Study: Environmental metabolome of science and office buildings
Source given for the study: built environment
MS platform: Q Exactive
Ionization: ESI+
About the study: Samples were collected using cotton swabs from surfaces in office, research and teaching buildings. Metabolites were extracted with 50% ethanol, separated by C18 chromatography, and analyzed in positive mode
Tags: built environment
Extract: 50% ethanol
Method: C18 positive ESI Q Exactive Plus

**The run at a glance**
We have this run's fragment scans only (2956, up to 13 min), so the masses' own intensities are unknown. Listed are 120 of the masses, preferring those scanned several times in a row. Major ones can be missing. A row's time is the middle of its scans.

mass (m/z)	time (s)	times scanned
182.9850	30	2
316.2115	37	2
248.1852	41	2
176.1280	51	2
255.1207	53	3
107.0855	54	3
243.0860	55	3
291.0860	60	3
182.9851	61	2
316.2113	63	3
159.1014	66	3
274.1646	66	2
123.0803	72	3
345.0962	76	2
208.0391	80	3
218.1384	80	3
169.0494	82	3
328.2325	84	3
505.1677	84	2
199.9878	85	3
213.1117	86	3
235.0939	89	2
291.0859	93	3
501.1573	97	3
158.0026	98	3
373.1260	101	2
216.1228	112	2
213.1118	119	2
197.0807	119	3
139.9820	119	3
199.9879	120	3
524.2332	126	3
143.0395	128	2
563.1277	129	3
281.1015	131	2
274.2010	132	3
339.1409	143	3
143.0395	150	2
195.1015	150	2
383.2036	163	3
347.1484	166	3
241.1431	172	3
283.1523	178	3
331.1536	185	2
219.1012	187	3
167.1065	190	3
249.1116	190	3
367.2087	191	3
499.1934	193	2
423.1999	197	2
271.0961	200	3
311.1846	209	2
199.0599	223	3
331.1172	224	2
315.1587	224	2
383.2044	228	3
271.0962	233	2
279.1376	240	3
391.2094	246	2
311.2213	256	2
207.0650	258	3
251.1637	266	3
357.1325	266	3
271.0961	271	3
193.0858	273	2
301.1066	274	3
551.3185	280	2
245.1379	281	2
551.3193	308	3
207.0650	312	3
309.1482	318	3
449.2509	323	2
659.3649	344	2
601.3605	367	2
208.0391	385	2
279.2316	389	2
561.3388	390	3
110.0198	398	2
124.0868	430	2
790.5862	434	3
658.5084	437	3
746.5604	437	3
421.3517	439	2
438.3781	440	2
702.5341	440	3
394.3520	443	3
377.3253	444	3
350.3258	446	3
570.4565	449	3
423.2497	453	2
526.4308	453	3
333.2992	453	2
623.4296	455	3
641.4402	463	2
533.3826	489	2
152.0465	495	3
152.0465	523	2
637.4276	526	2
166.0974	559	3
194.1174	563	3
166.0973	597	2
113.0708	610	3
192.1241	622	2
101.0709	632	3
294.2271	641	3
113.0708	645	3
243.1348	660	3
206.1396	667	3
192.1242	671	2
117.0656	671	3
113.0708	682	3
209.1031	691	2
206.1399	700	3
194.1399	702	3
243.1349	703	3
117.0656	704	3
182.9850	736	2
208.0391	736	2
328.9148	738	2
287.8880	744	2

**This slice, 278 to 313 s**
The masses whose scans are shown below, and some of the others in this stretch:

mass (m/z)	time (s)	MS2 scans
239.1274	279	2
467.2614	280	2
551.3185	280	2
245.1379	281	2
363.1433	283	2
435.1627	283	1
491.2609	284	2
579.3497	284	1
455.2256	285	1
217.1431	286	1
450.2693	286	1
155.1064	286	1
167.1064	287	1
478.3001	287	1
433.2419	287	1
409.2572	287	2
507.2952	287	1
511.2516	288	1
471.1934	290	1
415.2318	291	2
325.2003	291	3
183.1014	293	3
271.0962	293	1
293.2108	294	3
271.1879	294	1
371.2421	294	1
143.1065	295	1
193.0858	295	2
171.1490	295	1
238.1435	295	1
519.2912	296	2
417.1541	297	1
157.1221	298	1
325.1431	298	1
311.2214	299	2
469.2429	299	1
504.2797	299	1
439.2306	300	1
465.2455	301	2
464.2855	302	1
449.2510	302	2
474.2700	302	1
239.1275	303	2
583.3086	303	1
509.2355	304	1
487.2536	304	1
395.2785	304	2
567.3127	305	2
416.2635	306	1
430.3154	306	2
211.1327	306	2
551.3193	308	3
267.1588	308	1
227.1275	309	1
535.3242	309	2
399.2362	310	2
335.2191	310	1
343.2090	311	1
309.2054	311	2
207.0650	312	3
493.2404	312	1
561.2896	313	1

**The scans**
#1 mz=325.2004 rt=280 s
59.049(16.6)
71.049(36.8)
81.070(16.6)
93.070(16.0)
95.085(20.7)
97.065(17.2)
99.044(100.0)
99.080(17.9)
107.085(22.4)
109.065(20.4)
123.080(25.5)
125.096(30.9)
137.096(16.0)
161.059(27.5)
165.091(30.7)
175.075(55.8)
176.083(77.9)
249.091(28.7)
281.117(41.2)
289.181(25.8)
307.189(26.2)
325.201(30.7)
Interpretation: Ion formula C18H29O5+; adduct and structure open. (p = 0.97).
Peaks:
  59.049: C3H7O+
  71.049: C4H7O+
  81.070: C6H9+
  93.070: C7H9+
  95.085: C7H11+
  97.065: C6H9O+
  99.044: C5H7O2+
  99.080: C6H11O+
  107.085: C8H11+
  109.065: C7H9O+
  137.096: C9H13O+
  161.059: C10H9O2+
  165.091: C10H13O2+
  175.075: C11H11O2+
  176.083: C11H12O2+•
  325.201: C18H29O5+ precursor

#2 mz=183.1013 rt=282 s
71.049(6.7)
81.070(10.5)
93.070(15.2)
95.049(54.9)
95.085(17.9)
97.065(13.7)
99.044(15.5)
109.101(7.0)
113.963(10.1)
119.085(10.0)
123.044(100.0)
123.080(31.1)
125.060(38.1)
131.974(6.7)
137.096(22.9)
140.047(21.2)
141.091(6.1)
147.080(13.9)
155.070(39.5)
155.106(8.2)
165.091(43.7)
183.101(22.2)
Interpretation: Ion formula C10H15O3+; adduct and structure open. (p = 1.00).
Peaks:
  71.049: C4H7O+
  81.070: C6H9+
  93.070: C7H9+ loss of C3H6O3
  95.049: C6H7O+ loss of C4H8O2
  95.085: C7H11+ loss of C3H4O3
  97.065: C6H9O+ loss of C4H6O2
  99.044: C5H7O2+ loss of C5H8O
  109.101: C8H13+ loss of C2H2O3
  119.085: C9H11+ loss of CH2O2 + H2O
  123.044: C7H7O2+ loss of C3H8O
  125.060: C7H9O2+ loss of C3H6O
  137.096: C9H13O+ loss of CH2O2
  140.047: C7H8O3+•
  141.091: C8H13O2+ loss of C2H2O
  147.080: C10H11O+ loss of 2 H2O
  155.070: C8H11O3+ loss of C2H4
  155.106: C9H15O2+ loss of CO
  165.091: C10H13O2+ loss of H2O
  183.101: C10H15O3+ precursor

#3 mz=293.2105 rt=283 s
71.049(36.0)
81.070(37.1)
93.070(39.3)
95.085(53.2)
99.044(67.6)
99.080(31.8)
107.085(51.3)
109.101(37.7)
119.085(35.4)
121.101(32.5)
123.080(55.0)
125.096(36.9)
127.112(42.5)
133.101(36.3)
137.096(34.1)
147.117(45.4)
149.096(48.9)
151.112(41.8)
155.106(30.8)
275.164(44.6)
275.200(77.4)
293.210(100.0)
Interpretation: Ion formula C18H29O3+; adduct and structure open. (p = 1.00).
Peaks:
  71.049: C4H7O+
  81.070: C6H9+
  93.070: C7H9+
  95.085: C7H11+
  99.044: C5H7O2+
  99.080: C6H11O+
  107.085: C8H11+
  109.101: C8H13+
  119.085: C9H11+
  127.112: C8H15O+
  133.101: C10H13+
  137.096: C9H13O+
  147.117: C11H15+
  149.096: C10H13O+
  151.112: C10H15O+
  155.106: C9H15O2+
  275.200: C18H27O2+ loss of H2O
  293.210: C18H29O3+ precursor

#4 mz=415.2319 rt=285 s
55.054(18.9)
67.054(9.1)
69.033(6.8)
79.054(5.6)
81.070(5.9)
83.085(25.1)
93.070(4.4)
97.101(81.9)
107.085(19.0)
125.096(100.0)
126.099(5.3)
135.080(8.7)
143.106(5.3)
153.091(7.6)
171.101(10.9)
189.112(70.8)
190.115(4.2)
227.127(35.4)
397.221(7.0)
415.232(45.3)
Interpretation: Ion formula C21H35O8+; adduct and structure open. (p = 0.94).
Peaks:
  55.054: C4H7+
  67.054: C5H7+
  69.033: C4H5O+
  79.054: C6H7+
  81.070: C6H9+
  83.085: C6H11+
  93.070: C7H9+
  97.101: C7H13+
  107.085: C8H11+
  135.080: C9H11O+
  143.106: C8H15O2+
  153.091: C9H13O2+
  171.101: C9H15O3+
  189.112: C9H17O4+
  227.127: C12H19O4+
  397.221: C21H33O7+ loss of H2O
  415.232: C21H35O8+ precursor

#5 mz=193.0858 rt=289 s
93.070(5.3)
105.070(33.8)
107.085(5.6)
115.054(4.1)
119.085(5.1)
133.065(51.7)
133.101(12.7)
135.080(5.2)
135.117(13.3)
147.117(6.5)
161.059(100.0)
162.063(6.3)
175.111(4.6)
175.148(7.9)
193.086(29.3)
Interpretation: Ion formula C11H13O3+; adduct and structure open. (p = 1.00).
Peaks:
  93.070: C7H9+
  105.070: C8H9+ loss of C3H4O3
  107.085: C8H11+ loss of C3H2O3
  115.054: C9H7+ loss of C2H6O3
  119.085: C9H11+ loss of C2H2O3
  133.065: C9H9O+ loss of C2H4O2
  135.080: C9H11O+ loss of C2H2O2
  161.059: C10H9O2+ loss of CH4O
  193.086: C11H13O3+ precursor

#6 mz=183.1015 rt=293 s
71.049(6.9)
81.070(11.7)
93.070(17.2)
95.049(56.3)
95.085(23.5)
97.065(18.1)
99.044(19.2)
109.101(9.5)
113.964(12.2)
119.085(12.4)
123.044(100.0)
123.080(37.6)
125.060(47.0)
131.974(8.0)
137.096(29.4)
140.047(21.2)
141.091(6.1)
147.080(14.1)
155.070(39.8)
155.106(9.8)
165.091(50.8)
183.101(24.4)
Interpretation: Ion formula C10H15O3+; adduct and structure open. (p = 1.00).
Peaks:
  71.049: C4H7O+
  81.070: C6H9+
  93.070: C7H9+ loss of C3H6O3
  95.049: C6H7O+ loss of C4H8O2
  95.085: C7H11+ loss of C3H4O3
  97.065: C6H9O+ loss of C4H6O2
  99.044: C5H7O2+ loss of C5H8O
  109.101: C8H13+ loss of C2H2O3
  119.085: C9H11+ loss of CH2O2 + H2O
  123.044: C7H7O2+ loss of C3H8O
  125.060: C7H9O2+ loss of C3H6O
  137.096: C9H13O+ loss of CH2O2
  140.047: C7H8O3+•
  141.091: C8H13O2+ loss of C2H2O
  147.080: C10H11O+ loss of 2 H2O
  155.070: C8H11O3+ loss of C2H4
  155.106: C9H15O2+ loss of CO
  165.091: C10H13O2+ loss of H2O
  183.101: C10H15O3+ precursor

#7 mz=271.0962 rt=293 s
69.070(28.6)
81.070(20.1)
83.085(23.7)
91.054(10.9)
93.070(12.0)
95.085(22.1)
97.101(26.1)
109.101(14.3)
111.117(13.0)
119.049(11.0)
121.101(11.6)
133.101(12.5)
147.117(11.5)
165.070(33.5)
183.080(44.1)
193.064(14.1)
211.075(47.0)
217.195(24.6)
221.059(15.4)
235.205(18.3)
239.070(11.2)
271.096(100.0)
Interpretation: Ion formula C16H15O4+; adduct and structure open. (p = 0.99).
Peaks:
  69.070: C5H9+
  81.070: C6H9+
  91.054: C7H7+
  93.070: C7H9+
  119.049: C8H7O+
  165.070: C13H9+
  183.080: C13H11O+ loss of C3H4O3
  193.064: C14H9O+ loss of C2H6O3
  211.075: C14H11O2+ loss of C2H4O2
  221.059: C15H9O2+
  239.070: C15H11O3+ loss of CH4O
  271.096: C16H15O4+ precursor

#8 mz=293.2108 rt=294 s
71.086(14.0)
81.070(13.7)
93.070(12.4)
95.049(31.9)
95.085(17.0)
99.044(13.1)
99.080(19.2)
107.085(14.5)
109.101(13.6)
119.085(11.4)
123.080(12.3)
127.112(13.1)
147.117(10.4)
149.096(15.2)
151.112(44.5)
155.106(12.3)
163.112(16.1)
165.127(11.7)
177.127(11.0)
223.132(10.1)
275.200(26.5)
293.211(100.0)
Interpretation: Ion formula C18H29O3+; adduct and structure open. (p = 1.00).
Peaks:
  71.086: C5H11+
  81.070: C6H9+
  93.070: C7H9+
  95.049: C6H7O+
  95.085: C7H11+
  99.044: C5H7O2+
  99.080: C6H11O+
  107.085: C8H11+
  109.101: C8H13+
  119.085: C9H11+
  127.112: C8H15O+
  147.117: C11H15+
  149.096: C10H13O+
  151.112: C10H15O+
  155.106: C9H15O2+
  163.112: C11H15O+
  165.127: C11H17O+
  177.127: C12H17O+
  223.132: C13H19O3+ loss of C5H10
  275.200: C18H27O2+ loss of H2O
  293.211: C18H29O3+ precursor

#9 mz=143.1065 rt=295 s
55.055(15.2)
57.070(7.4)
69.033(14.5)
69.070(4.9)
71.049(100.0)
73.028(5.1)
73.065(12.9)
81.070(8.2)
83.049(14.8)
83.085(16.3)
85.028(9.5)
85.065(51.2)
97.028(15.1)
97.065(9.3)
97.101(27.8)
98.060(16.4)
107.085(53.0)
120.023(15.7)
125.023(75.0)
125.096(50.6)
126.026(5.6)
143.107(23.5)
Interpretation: Ion formula C8H15O2+; adduct and structure open. (p = 1.00).
Peaks:
  55.055: C4H7+ loss of C4H8O2
  57.070: C4H9+ loss of C4H6O2
  69.033: C4H5O+ loss of C4H10O
  69.070: C5H9+ loss of C3H6O2
  71.049: C4H7O+ loss of C4H8O
  73.028: C3H5O2+ loss of C5H10
  73.065: C4H9O+ loss of C4H6O
  81.070: C6H9+ loss of C2H6O2
  83.049: C5H7O+ loss of C3H8O
  83.085: C6H11+ loss of C2H4O2
  85.028: C4H5O2+ loss of C4H10
  85.065: C5H9O+ loss of C3H6O
  97.065: C6H9O+ loss of C2H6O
  97.101: C7H13+ loss of CH2O2
  107.085: C8H11+ loss of 2 H2O
  143.107: C8H15O2+ precursor

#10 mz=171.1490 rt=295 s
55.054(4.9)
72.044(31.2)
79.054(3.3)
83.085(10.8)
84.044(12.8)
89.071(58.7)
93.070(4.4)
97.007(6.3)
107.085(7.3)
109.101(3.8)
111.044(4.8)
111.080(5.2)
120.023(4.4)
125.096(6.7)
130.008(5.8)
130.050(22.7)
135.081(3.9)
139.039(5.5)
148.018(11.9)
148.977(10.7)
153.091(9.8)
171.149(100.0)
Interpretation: Likely formula C9H18N2O ([M+H]+, ion C9H19N2O+). (p = 0.90).
Candidates for C9H18N2O [M+H]+, with the chance of each:
  0.14 3-Cyclohexyl-1,1-dimethylurea, CN(C)C(=O)NC1CCCCC1
  0.86 something else
Peaks:
  55.054: C4H7+
  72.044: C3H6NO+ loss of C6H13N
  79.054: C6H7+
  83.085: C6H11+ loss of C3H8N2O
  84.044: C4H6NO+ loss of C5H13N
  89.071: C3H9N2O+ loss of C6H10
  93.070: C7H9+
  107.085: C8H11+
  109.101: C8H13+ loss of CH6N2O
  111.080: C7H11O+ loss of C2H8N2
  171.149: C9H19N2O+ precursor

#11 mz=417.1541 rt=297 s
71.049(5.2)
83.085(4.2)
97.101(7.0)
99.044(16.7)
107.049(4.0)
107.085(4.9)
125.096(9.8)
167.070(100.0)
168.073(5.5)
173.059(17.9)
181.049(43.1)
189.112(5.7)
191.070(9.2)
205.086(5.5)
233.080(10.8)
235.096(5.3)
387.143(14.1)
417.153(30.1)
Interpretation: Ion formula C22H25O8+; adduct and structure open. (p = 0.98).
Peaks:
  71.049: C4H7O+
  83.085: C6H11+
  97.101: C7H13+
  99.044: C5H7O2+
  107.049: C7H7O+
  107.085: C8H11+
  167.070: C9H11O3+
  173.059: C11H9O2+
  181.049: C9H9O4+
  189.112: C9H17O4+
  191.070: C11H11O3+
  205.086: C12H13O3+
  233.080: C13H13O4+
  235.096: C13H15O4+
  387.143: C21H23O7+ loss of CH2O
  417.153: C22H25O8+ precursor

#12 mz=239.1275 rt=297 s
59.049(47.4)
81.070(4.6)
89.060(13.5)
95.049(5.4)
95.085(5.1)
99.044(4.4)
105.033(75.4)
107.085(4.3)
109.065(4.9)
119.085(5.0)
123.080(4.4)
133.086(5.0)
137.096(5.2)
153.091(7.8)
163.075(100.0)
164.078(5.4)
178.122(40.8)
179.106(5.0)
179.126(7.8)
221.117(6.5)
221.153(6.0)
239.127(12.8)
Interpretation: Likely formula C13H18O4 ([M+H]+, ion C13H19O4+). (p = 0.93). Likely class: Benzene and substituted derivatives.
Peaks:
  59.049: C3H7O+
  81.070: C6H9+
  89.060: C4H9O2+
  95.049: C6H7O+
  95.085: C7H11+
  99.044: C5H7O2+
  105.033: C7H5O+
  107.085: C8H11+
  109.065: C7H9O+
  119.085: C9H11+
  133.086: C6H13O3+
  137.096: C9H13O+
  153.091: C9H13O2+ loss of C4H6O2
  163.075: C10H11O2+ loss of C3H8O2
  179.106: C11H15O2+ loss of C2H4O2
  221.117: C13H17O3+ loss of H2O
  239.127: C13H19O4+ precursor

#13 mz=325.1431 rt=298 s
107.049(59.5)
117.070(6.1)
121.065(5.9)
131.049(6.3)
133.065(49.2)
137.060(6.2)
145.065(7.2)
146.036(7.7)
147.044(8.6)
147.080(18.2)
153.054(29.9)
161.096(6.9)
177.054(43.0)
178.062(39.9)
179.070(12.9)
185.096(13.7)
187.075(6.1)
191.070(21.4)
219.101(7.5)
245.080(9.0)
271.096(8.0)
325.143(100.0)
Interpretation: Ion formula C20H21O4+; adduct and structure open. (p = 0.99).
Peaks:
  107.049: C7H7O+
  117.070: C9H9+
  121.065: C8H9O+
  131.049: C9H7O+
  133.065: C9H9O+
  137.060: C8H9O2+
  145.065: C10H9O+
  146.036: C9H6O2+•
  147.044: C9H7O2+
  147.080: C10H11O+
  153.054: C8H9O3+
  161.096: C11H13O+
  177.054: C10H9O3+
  178.062: C10H10O3+•
  179.070: C10H11O3+
  185.096: C13H13O+
  187.075: C12H11O2+
  191.070: C11H11O3+
  219.101: C13H15O3+
  245.080: C14H13O4+ loss of C6H8
  271.096: C16H15O4+ loss of C4H6
  325.143: C20H21O4+ precursor

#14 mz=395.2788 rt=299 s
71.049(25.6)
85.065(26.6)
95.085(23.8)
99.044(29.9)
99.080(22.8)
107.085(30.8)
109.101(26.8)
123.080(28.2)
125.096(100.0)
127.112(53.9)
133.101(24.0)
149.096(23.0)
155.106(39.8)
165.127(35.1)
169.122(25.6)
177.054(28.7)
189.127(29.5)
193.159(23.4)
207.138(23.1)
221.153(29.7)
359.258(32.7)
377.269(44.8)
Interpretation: Ion formula C23H39O5+; adduct and structure open. (p = 0.98).
Peaks:
  71.049: C4H7O+
  85.065: C5H9O+
  95.085: C7H11+
  99.044: C5H7O2+
  99.080: C6H11O+
  107.085: C8H11+
  109.101: C8H13+
  127.112: C8H15O+
  133.101: C10H13+
  149.096: C10H13O+
  155.106: C9H15O2+
  165.127: C11H17O+
  169.122: C10H17O2+
  177.054: C10H9O3+
  189.127: C13H17O+
  193.159: C13H21O+
  207.138: C13H19O2+
  221.153: C14H21O2+
  359.258: C23H35O3+ loss of 2 H2O
  377.269: C23H37O4+ loss of H2O

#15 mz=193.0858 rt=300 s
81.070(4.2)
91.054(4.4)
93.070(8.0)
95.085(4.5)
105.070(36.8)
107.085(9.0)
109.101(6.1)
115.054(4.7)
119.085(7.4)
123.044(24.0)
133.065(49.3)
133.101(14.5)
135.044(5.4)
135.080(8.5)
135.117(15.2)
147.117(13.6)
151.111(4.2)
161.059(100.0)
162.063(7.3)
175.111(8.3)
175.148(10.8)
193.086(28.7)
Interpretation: Ion formula C11H13O3+; adduct and structure open. (p = 1.00).
Peaks:
  81.070: C6H9+
  91.054: C7H7+
  93.070: C7H9+
  95.085: C7H11+ loss of C4H2O3
  105.070: C8H9+ loss of C3H4O3
  107.085: C8H11+ loss of C3H2O3
  109.101: C8H13+ loss of C3O3
  115.054: C9H7+ loss of C2H6O3
  119.085: C9H11+ loss of C2H2O3
  123.044: C7H7O2+ loss of C4H6O
  133.065: C9H9O+ loss of C2H4O2
  135.044: C8H7O2+ loss of C3H6O
  135.080: C9H11O+ loss of C2H2O2
  161.059: C10H9O2+ loss of CH4O
  193.086: C11H13O3+ precursor

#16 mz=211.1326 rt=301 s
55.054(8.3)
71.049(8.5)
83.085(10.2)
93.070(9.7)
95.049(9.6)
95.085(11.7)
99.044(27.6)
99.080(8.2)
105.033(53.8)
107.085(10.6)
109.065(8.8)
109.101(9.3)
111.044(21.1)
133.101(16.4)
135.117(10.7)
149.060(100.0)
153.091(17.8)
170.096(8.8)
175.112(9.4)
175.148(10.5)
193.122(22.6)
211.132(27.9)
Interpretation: Ion formula C12H19O3+; adduct and structure open. (p = 1.00).
Peaks:
  55.054: C4H7+
  71.049: C4H7O+
  83.085: C6H11+
  93.070: C7H9+
  95.049: C6H7O+
  95.085: C7H11+
  99.044: C5H7O2+
  99.080: C6H11O+
  105.033: C7H5O+
  107.085: C8H11+
  109.065: C7H9O+
  109.101: C8H13+
  111.044: C6H7O2+
  133.101: C10H13+ loss of C2H6O3
  135.117: C10H15+ loss of C2H4O3
  149.060: C9H9O2+
  153.091: C9H13O2+ loss of C3H6O
  175.112: C12H15O+ loss of 2 H2O
  193.122: C12H17O2+ loss of H2O
  211.132: C12H19O3+ precursor

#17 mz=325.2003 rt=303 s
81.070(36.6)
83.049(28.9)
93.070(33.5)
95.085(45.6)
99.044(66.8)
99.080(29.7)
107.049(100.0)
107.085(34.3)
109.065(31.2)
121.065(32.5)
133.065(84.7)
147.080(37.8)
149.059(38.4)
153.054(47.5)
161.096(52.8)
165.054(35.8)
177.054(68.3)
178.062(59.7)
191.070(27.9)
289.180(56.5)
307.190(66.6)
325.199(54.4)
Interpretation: Ion formula C18H29O5+; adduct and structure open. (p = 0.95).
Peaks:
  81.070: C6H9+
  83.049: C5H7O+
  93.070: C7H9+
  95.085: C7H11+
  99.044: C5H7O2+
  99.080: C6H11O+
  107.049: C7H7O+
  107.085: C8H11+
  109.065: C7H9O+
  121.065: C8H9O+
  133.065: C9H9O+
  147.080: C10H11O+
  149.059: C9H9O2+
  153.054: C8H9O3+
  161.096: C11H13O+
  165.054: C9H9O3+
  177.054: C10H9O3+
  178.062: C10H10O3+•
  289.180: C18H25O3+ loss of 2 H2O
  307.190: C18H27O4+ loss of H2O
  325.199: C18H29O5+ precursor

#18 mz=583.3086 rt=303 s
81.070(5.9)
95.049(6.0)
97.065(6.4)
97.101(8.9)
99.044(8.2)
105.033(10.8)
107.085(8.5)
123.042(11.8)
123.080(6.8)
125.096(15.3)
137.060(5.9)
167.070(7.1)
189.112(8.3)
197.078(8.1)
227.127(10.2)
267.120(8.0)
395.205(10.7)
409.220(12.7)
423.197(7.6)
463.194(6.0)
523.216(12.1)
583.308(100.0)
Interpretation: Small ions: 137.060 C8H9O2+, 107.085 C8H11+, 99.044 C5H7O2+, 97.101 C7H13+, 97.065 C6H9O+, 95.049 C6H7O+, 81.070 C6H9+.

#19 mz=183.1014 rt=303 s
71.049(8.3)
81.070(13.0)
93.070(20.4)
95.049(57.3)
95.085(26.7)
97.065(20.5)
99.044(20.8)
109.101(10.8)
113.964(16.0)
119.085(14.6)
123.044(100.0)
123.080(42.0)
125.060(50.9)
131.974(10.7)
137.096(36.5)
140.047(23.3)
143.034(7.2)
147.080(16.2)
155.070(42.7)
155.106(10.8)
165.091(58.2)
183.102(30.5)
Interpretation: Ion formula C10H15O3+; adduct and structure open. (p = 1.00).
Peaks:
  71.049: C4H7O+
  81.070: C6H9+
  93.070: C7H9+ loss of C3H6O3
  95.049: C6H7O+ loss of C4H8O2
  95.085: C7H11+ loss of C3H4O3
  97.065: C6H9O+ loss of C4H6O2
  99.044: C5H7O2+ loss of C5H8O
  109.101: C8H13+ loss of C2H2O3
  119.085: C9H11+ loss of CH2O2 + H2O
  123.044: C7H7O2+ loss of C3H8O
  125.060: C7H9O2+ loss of C3H6O
  137.096: C9H13O+ loss of CH2O2
  140.047: C7H8O3+•
  147.080: C10H11O+ loss of 2 H2O
  155.070: C8H11O3+ loss of C2H4
  155.106: C9H15O2+ loss of CO
  165.091: C10H13O2+ loss of H2O
  183.102: C10H15O3+ precursor

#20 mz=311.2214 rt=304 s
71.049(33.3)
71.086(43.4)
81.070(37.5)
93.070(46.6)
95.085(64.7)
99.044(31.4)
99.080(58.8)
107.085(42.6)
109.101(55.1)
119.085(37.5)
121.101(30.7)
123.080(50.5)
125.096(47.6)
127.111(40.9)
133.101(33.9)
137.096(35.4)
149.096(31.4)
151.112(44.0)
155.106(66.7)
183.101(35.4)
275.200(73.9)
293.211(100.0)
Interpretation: Ion formula C18H31O4+; adduct and structure open. (p = 1.00).
Peaks:
  71.049: C4H7O+
  71.086: C5H11+
  81.070: C6H9+
  93.070: C7H9+
  95.085: C7H11+
  99.044: C5H7O2+
  99.080: C6H11O+
  107.085: C8H11+
  109.101: C8H13+
  119.085: C9H11+
  127.111: C8H15O+
  133.101: C10H13+
  137.096: C9H13O+
  149.096: C10H13O+
  151.112: C10H15O+
  155.106: C9H15O2+
  183.101: C10H15O3+
  275.200: C18H27O2+ loss of 2 H2O
  293.211: C18H29O3+ loss of H2O

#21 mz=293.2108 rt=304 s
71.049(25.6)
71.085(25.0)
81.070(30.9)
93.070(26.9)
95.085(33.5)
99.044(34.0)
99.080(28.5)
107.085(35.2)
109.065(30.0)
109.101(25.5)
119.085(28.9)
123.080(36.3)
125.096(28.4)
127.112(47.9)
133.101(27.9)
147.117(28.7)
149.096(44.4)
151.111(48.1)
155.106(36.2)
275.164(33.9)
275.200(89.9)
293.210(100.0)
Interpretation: Ion formula C18H29O3+; adduct and structure open. (p = 1.00).
Peaks:
  71.049: C4H7O+
  71.085: C5H11+
  81.070: C6H9+
  93.070: C7H9+
  95.085: C7H11+
  99.044: C5H7O2+
  99.080: C6H11O+
  107.085: C8H11+
  109.065: C7H9O+
  109.101: C8H13+
  119.085: C9H11+
  127.112: C8H15O+
  133.101: C10H13+
  147.117: C11H15+
  149.096: C10H13O+
  151.111: C10H15O+
  155.106: C9H15O2+
  275.200: C18H27O2+ loss of H2O
  293.210: C18H29O3+ precursor

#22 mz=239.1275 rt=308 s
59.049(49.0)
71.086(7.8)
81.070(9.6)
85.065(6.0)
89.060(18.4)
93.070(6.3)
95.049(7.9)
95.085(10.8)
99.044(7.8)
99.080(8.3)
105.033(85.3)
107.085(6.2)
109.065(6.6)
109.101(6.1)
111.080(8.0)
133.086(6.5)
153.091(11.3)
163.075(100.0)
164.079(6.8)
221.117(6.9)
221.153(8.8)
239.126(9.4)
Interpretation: Likely formula C13H18O4 ([M+H]+, ion C13H19O4+). (p = 0.98). Likely class: Benzene and substituted derivatives.
Candidates for C13H18O4 [M+H]+, with the chance of each:
  0.10 1-(2-hydroxypropoxy)propan-2-yl benzoate, CC(O)COCC(C)OC(=O)c1ccccc1
  0.90 something else
Peaks:
  59.049: C3H7O+
  71.086: C5H11+
  81.070: C6H9+
  85.065: C5H9O+
  89.060: C4H9O2+
  93.070: C7H9+
  95.049: C6H7O+
  95.085: C7H11+
  99.044: C5H7O2+
  99.080: C6H11O+
  105.033: C7H5O+
  107.085: C8H11+
  109.065: C7H9O+
  109.101: C8H13+
  111.080: C7H11O+
  133.086: C6H13O3+
  153.091: C9H13O2+ loss of C4H6O2
  163.075: C10H11O2+ loss of C3H8O2
  221.117: C13H17O3+ loss of H2O
  239.126: C13H19O4+ precursor

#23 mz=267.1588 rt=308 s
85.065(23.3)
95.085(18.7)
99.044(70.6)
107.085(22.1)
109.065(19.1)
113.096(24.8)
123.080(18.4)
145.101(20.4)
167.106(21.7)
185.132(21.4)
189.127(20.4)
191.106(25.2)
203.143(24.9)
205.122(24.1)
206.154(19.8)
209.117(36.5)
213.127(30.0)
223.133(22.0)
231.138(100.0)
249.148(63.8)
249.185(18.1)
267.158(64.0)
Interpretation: Ion formula C15H23O4+; adduct and structure open. (p = 1.00).
Peaks:
  85.065: C5H9O+
  95.085: C7H11+
  99.044: C5H7O2+
  107.085: C8H11+
  109.065: C7H9O+
  113.096: C7H13O+
  145.101: C11H13+
  167.106: C10H15O2+
  185.132: C14H17+
  189.127: C13H17O+ loss of C2H6O3
  191.106: C12H15O2+ loss of C3H8O2
  203.143: C14H19O+ loss of CH2O2 + H2O
  205.122: C13H17O2+ loss of C2H6O2
  209.117: C12H17O3+ loss of C3H6O
  213.127: C15H17O+ loss of 3 H2O
  223.133: C13H19O3+ loss of C2H4O
  231.138: C15H19O2+ loss of 2 H2O
  249.148: C15H21O3+ loss of H2O
  267.158: C15H23O4+ precursor

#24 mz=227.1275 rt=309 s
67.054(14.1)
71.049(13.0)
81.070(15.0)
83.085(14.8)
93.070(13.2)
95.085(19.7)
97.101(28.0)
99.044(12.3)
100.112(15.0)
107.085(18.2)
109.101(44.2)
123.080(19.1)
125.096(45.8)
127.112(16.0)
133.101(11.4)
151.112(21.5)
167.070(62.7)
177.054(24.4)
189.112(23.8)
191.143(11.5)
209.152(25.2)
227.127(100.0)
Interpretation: Ion formula C12H19O4+; adduct and structure open. (p = 0.99).
Peaks:
  67.054: C5H7+
  71.049: C4H7O+
  81.070: C6H9+
  83.085: C6H11+
  93.070: C7H9+
  95.085: C7H11+
  97.101: C7H13+
  99.044: C5H7O2+
  107.085: C8H11+
  109.101: C8H13+
  127.112: C8H15O+
  133.101: C10H13+ loss of C2H6O4
  151.112: C10H15O+ loss of C2H4O3
  167.070: C9H11O3+ loss of C3H8O
  189.112: C9H17O4+ loss of C3H2
  227.127: C12H19O4+ precursor

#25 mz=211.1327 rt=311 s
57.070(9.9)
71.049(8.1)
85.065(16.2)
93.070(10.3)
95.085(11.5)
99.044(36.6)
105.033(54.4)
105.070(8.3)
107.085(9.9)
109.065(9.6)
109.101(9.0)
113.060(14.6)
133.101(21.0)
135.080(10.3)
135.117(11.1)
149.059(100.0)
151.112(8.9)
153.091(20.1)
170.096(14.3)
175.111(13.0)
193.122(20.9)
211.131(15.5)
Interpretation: Ion formula C12H19O3+; adduct and structure open. (p = 1.00).
Peaks:
  57.070: C4H9+
  71.049: C4H7O+
  85.065: C5H9O+
  93.070: C7H9+
  95.085: C7H11+
  99.044: C5H7O2+
  105.033: C7H5O+
  105.070: C8H9+
  107.085: C8H11+
  109.065: C7H9O+
  109.101: C8H13+
  113.060: C6H9O2+ loss of C6H10O
  133.101: C10H13+ loss of C2H6O3
  135.080: C9H11O+ loss of C3H8O2
  135.117: C10H15+ loss of C2H4O3
  149.059: C9H9O2+
  151.112: C10H15O+ loss of C2H4O2
  153.091: C9H13O2+ loss of C3H6O
  175.111: C12H15O+ loss of 2 H2O
  193.122: C12H17O2+ loss of H2O
  211.131: C12H19O3+ precursor

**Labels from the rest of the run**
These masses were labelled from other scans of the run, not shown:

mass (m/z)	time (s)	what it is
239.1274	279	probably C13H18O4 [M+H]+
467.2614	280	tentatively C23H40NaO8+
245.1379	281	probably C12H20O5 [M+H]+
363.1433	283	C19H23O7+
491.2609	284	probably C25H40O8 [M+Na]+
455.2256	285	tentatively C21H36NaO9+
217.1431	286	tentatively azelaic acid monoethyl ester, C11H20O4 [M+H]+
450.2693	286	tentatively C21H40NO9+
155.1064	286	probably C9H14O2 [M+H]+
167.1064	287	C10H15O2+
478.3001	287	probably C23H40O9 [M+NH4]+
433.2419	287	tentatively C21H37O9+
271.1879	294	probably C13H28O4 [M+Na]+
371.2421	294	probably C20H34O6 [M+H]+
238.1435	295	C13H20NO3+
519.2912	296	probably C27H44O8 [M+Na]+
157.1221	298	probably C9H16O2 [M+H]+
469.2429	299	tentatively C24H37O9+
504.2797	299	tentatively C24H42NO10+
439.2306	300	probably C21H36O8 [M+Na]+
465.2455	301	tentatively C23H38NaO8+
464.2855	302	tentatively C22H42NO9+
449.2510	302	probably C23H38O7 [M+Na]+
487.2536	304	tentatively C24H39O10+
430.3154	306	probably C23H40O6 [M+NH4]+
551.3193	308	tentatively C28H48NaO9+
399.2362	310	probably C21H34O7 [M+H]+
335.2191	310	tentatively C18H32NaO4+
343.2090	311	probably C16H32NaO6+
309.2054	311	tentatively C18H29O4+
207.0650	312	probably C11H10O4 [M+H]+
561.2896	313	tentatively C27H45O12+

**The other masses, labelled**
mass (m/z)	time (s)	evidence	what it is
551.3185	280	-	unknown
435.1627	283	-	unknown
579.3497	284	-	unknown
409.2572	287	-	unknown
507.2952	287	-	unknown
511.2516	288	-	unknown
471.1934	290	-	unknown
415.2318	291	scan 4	C21H35O8+
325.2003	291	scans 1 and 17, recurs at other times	C18H29O5+ (perhaps background, or a peak's tail)
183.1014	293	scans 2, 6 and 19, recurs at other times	C10H15O3+ (perhaps background, or a peak's tail)
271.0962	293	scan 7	C16H15O4+
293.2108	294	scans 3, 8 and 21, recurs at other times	C18H29O3+ (perhaps background, or a peak's tail)
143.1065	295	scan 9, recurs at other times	C8H15O2+ (perhaps background, or a peak's tail)
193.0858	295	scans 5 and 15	C11H13O3+
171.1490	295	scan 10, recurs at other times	probably C9H18N2O [M+H]+ (perhaps background, or a peak's tail)
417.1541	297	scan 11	C22H25O8+
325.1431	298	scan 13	C20H21O4+
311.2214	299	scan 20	C18H31O4+
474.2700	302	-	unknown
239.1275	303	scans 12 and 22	probably C13H18O4 [M+H]+
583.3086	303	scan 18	unknown
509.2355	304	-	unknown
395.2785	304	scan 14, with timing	probably [M+H-H2O]+ of the molecule that gives 430.3154 (C23H40O6)
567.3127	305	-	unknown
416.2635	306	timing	probably [M+NH4]+ of the molecule that gives 399.2362 (C21H34O7)
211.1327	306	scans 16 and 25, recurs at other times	C12H19O3+ (perhaps background, or a peak's tail)
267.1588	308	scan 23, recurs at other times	C15H23O4+ (perhaps background, or a peak's tail)
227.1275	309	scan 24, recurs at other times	C12H19O4+ (perhaps background, or a peak's tail)
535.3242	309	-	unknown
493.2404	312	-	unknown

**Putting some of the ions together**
- At 306 s, 2 masses probably come from one molecule, C23H40O6: 430.3154 [M+NH4]+ and 395.2785 [M+H-H2O]+.
- At 310 s, 2 masses probably come from one molecule, C21H34O7: 399.2362 [M+H]+ and 416.2635 [M+NH4]+.